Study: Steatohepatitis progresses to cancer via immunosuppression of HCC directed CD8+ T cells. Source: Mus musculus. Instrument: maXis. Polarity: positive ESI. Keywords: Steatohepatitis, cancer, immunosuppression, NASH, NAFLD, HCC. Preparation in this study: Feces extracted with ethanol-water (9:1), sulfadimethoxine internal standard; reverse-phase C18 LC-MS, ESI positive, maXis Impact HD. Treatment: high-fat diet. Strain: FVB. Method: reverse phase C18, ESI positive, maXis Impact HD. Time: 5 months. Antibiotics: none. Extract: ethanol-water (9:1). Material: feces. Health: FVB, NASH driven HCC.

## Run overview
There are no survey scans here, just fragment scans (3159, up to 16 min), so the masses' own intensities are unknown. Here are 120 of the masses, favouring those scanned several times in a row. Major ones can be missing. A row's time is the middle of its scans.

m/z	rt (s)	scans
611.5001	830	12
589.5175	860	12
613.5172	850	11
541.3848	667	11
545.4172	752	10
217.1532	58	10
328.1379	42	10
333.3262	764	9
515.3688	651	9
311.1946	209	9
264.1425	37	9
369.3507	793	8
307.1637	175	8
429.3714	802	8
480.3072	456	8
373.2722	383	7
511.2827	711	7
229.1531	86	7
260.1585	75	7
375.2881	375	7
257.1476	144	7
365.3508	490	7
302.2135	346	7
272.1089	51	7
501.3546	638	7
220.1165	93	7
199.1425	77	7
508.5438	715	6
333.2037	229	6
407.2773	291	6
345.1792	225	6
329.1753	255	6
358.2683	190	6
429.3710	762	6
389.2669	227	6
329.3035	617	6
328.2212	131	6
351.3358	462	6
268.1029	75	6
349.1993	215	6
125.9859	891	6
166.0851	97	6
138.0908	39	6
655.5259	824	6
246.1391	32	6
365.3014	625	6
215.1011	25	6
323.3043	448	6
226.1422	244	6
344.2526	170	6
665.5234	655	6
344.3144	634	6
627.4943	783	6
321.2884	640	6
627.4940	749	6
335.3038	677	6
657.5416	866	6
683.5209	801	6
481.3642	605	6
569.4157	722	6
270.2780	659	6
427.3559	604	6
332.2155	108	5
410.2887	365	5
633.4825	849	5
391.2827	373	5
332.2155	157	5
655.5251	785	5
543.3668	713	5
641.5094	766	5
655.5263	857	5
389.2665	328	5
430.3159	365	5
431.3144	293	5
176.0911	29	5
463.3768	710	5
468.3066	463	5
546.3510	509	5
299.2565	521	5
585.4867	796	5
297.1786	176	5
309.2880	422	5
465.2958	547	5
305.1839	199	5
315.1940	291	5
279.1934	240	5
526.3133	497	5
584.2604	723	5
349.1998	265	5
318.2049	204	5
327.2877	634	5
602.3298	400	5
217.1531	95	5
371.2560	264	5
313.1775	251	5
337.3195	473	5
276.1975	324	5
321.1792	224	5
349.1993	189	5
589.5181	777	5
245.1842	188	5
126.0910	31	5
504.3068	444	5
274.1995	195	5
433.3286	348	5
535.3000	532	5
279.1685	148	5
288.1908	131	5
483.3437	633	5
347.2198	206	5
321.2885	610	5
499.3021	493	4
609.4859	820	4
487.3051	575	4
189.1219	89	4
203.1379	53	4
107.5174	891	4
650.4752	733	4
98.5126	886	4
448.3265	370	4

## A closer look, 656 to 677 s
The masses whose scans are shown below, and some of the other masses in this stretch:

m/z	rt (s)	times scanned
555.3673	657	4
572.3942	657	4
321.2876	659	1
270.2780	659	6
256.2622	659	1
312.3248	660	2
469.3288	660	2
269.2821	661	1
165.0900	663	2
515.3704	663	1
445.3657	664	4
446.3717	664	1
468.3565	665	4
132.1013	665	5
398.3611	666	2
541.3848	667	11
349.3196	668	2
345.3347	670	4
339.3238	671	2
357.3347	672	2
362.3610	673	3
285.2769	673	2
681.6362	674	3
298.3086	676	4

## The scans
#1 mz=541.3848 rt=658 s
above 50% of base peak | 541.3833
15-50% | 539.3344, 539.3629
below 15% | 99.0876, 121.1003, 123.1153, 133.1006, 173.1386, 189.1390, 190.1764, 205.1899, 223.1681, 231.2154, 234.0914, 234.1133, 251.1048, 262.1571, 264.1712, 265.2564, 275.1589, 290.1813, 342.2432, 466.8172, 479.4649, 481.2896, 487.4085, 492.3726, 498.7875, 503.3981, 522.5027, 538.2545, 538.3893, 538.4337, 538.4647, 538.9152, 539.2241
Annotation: Best ion formula, uncertain: C34H53O5+. This scan alone may not settle the call.

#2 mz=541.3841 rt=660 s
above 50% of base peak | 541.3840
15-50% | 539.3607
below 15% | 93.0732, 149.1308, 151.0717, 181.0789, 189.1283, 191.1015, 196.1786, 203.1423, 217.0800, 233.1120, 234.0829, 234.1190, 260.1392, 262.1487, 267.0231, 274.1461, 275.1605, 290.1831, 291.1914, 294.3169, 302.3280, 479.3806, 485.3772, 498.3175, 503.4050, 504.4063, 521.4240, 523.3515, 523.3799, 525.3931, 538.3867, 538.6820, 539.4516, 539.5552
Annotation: Best ion formula, uncertain: C34H53O5+. This scan alone may not settle the call.

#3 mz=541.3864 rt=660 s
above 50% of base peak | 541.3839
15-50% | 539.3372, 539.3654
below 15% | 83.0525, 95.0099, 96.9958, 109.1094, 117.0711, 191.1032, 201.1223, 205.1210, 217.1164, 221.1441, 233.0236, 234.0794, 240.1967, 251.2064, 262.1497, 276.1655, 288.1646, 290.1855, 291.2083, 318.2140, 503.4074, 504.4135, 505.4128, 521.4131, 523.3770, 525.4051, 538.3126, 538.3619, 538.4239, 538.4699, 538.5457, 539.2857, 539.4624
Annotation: Best ion formula, uncertain: C34H53O5+. This scan alone may not settle the call.

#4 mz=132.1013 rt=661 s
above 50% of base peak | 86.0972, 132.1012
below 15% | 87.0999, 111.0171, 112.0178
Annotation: [M+H]+ of C6H13NO2; a weak lead is Leucine, CC(C)CC(N)C(=O)O or something close to it. Likely class: Carboxylic acids and derivatives.
Peak formulas, by exact mass: 86.0972 = C5H12N+; 132.1012 = precursor

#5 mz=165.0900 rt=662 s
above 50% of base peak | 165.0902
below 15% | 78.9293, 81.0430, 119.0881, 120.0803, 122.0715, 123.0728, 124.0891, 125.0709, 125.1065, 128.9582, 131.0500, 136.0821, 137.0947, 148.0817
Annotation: Mass differences fit CO to 137.0947. Low-mass fragments fit 120.0803 C8H10N+. Formula: undetermined. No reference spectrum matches.

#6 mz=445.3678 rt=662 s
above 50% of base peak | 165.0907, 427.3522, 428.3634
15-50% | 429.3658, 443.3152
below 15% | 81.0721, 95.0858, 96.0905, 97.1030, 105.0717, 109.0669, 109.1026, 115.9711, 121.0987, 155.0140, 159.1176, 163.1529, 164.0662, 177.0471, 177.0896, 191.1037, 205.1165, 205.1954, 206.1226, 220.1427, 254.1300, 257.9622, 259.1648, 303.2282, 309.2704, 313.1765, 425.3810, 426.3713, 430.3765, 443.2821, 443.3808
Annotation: Best ion formula, uncertain: C29H49O3+.
Peak formulas, by exact mass: 95.0858 = C7H11+; 165.0907 = C10H13O2+; 177.0896 = C11H13O2+; 205.1954 = C15H25+; 303.2282 = C20H31O2+; 427.3522 = C29H47O2+

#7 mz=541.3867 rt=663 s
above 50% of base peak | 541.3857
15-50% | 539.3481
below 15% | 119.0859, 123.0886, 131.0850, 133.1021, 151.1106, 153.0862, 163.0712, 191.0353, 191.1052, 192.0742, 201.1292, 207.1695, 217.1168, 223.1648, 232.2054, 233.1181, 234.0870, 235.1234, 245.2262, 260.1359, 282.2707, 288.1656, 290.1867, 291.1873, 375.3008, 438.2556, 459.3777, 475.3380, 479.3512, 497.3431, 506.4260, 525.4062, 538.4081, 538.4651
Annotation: Low-mass fragments fit 131.0850 C10H11+, 119.0859 C9H11+. Formula: undetermined. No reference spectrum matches.

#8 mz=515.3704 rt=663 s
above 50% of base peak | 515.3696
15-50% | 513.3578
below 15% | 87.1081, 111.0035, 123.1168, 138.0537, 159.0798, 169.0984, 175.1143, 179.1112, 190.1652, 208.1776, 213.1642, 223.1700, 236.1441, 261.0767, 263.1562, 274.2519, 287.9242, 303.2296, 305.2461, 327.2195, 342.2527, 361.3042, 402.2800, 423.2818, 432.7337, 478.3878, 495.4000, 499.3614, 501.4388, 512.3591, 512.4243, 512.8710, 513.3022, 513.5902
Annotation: Best ion formula, uncertain: C30H52NaO5+. This scan alone may not settle the call.

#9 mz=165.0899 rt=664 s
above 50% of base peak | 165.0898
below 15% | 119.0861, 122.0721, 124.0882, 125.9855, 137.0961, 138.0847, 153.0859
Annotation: The ion is C10H13O2+.
Peak formulas, by exact mass: 119.0861 = C9H11+; 137.0961 = C9H13O+; 165.0898 = precursor

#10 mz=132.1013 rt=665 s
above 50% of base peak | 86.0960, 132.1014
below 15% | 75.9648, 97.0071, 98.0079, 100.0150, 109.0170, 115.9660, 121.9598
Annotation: [M+H]+ of C6H13NO2; a weak lead is Leucine, CC(C)CC(N)C(=O)O or something close to it. Likely class: Carboxylic acids and derivatives.
Peak formulas, by exact mass: 86.0960 = C5H12N+; 132.1014 = precursor

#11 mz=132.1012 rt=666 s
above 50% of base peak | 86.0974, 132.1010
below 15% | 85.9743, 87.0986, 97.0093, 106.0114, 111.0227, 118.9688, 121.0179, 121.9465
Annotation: Ion C6H14NO2+, likely [M+H]+ of C6H13NO2; structure open. Likely class: Carboxylic acids and derivatives. This scan alone may not settle the call.
Chance of each structure for C6H13NO2 [M+H]+: Leucine, CC(C)CC(N)C(=O)O, p=0.47; Isoleucine, CCC(C)C(N)C(=O)O, p=0.06; something else, p=0.47
Peak formulas, by exact mass: 86.0974 = C5H12N+; 132.1010 = precursor

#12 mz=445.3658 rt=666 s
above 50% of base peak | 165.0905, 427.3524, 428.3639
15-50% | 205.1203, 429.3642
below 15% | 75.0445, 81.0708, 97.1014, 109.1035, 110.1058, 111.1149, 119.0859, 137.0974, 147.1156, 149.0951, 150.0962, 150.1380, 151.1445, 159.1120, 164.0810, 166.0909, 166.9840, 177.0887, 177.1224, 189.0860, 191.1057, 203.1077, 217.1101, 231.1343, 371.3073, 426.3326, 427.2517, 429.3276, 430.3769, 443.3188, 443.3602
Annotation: Ion C29H49O3+, likely [M+H]+ of C29H48O3; structure open. Likely class: Prenol lipids.
Chance of each structure for C29H48O3 [M+H]+: Cc1c(C)c2c(c(C)c1O)CC(=O)C(C)(CCCC(C)CCCC(C)CCCC(C)C)O2, p=0.04; Cc1c(C)c2c(c(C)c1O)CCC(C)(CCCC(C)CCCC(C)CCCC(C)C=O)O2 (in silico), p=0.03; Cc1c(C)c2c(c(C)c1O)CCC(C)(CCCC(C)CCCC(C)CCCC1(C)CO1)O2 (in silico), p=0.03; something else, p=0.90
Peak formulas, by exact mass: 75.0445 = C3H7O2+; 81.0708 = C6H9+; 119.0859 = C9H11+; 147.1156 = C11H15+; 149.0951 = C10H13O+; 165.0905 = C10H13O2+; 191.1057 = C12H15O2+; 205.1203 = C13H17O2+; 427.3524 = C29H47O2+

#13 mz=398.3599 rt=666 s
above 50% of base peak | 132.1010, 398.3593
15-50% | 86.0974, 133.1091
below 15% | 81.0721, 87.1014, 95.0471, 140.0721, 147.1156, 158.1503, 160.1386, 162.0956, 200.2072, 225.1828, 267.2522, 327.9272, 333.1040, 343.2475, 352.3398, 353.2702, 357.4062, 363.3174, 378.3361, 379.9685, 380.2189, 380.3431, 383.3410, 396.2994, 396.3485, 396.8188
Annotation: [M+H]+ of C24H47NO3; a weak lead is 4-methyl-2-(octadecanoylamino)pentanoic acid, CCCCCCCCCCCCCCCCCC(=O)NC(CC(C)C)C(=O)O or something close to it. Likely class: Carboxylic acids and derivatives.
Chance of each structure for C24H47NO3 [M+H]+: 4-methyl-2-(octadecanoylamino)pentanoic acid, CCCCCCCCCCCCCCCCCC(=O)NC(CC(C)C)C(=O)O, p=0.21; 2-(octadecanoylamino)hexanoic acid, CCCCCCCCCCCCCCCCCC(=O)NC(CCCC)C(=O)O, p=0.09; something else, p=0.70
Peak formulas, by exact mass: 86.0974 = C5H12N+; 132.1010 = C6H14NO2+; 147.1156 = C11H15+; 225.1828 = C14H25O2+; 398.3593 = precursor

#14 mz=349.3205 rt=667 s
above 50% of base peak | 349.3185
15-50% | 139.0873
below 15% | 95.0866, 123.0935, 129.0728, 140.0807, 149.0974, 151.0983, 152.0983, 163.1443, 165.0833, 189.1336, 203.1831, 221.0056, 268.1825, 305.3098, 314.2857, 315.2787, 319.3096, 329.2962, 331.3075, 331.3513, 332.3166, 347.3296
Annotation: Mass differences fit H2O + NH3 to 314.2857. Formula candidates: C22H41N2O+, score 0.66. The first would be C22H40N2O as [M+H]+. Under C22H41N2O+: peaks explained: 331.3075 C22H39N2+, 319.3096 C21H39N2+, 315.2787 C21H35N2+, 139.0873 C7H11N2O+. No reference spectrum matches.

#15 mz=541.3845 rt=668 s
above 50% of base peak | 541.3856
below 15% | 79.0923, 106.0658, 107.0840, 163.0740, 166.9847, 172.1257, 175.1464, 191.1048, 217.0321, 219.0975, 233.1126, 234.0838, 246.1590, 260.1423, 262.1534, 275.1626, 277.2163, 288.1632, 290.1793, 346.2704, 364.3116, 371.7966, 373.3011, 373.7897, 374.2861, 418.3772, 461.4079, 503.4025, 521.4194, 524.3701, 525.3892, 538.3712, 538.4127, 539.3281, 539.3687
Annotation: Best ion formula, uncertain: C34H53O5+. This scan alone may not settle the call.

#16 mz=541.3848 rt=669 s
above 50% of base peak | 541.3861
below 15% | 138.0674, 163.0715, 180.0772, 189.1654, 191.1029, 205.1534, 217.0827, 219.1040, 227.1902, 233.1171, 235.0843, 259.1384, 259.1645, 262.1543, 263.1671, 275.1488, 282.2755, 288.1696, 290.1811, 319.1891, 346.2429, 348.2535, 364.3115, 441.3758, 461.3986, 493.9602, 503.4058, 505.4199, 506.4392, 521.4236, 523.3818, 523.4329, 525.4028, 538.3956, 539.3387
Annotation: Best ion formula, uncertain: C34H53O5+. This scan alone may not settle the call.

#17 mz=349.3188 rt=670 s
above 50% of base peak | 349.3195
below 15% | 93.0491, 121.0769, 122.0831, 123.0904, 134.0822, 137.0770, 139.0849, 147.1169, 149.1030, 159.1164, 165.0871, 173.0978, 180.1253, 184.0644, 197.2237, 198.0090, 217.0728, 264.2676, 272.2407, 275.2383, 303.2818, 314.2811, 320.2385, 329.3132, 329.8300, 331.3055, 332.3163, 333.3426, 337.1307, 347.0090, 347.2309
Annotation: Mass differences fit HF to 329.3132. Low-mass fragments fit 147.1169 C11H15+. Formula: undetermined. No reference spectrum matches.

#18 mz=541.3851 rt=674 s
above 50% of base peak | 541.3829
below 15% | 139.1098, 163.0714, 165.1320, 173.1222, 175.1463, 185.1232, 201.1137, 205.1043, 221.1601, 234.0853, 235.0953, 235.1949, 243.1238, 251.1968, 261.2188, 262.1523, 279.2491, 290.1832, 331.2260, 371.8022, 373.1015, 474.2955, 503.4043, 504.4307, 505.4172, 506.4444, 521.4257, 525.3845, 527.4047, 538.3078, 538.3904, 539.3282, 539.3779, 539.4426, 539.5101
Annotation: Best ion formula, uncertain: C34H53O5+. This scan alone may not settle the call.

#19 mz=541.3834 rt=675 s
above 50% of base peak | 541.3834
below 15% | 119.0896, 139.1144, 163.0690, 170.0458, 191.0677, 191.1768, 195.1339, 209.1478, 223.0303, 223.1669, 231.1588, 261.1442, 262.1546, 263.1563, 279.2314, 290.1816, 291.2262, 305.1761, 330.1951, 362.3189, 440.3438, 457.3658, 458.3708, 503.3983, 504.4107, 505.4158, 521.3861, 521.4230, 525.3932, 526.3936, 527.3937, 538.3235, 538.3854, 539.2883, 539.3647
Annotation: Best ion formula, uncertain: C34H53O5+. This scan alone may not settle the call.

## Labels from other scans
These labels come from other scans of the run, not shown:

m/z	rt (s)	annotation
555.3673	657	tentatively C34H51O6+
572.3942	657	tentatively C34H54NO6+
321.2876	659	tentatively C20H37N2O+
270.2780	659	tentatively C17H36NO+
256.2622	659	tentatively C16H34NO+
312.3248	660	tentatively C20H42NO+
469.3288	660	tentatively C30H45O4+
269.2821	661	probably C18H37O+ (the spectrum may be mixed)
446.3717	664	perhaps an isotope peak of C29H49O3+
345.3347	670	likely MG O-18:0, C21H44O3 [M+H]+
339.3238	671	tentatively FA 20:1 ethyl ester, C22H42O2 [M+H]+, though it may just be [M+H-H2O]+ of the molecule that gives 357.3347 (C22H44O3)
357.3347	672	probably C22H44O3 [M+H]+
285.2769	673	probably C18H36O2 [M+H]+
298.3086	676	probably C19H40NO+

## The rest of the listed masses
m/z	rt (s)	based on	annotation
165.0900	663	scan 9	C10H13O2+
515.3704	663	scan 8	tentatively C30H52NaO5+
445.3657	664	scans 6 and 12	probably C29H48O3 [M+H]+
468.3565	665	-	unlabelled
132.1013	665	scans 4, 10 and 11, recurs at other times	tentatively Leucine or an isomer, C6H13NO2 [M+H]+ (perhaps background, or a peak's tail)
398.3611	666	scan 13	tentatively 4-methyl-2-(octadecanoylamino)pentanoic acid or an isomer, C24H47NO3 [M+H]+
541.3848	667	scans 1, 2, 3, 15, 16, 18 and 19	tentatively C34H53O5+
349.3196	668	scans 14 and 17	unlabelled
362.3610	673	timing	probably [M+NH4]+ of the molecule that gives 345.3347 (likely MG O-18:0)
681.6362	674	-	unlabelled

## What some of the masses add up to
- At 670 s, 2 masses probably come from one molecule, likely MG O-18:0 (C21H44O3): 345.3347 [M+H]+ and 362.3610 [M+NH4]+.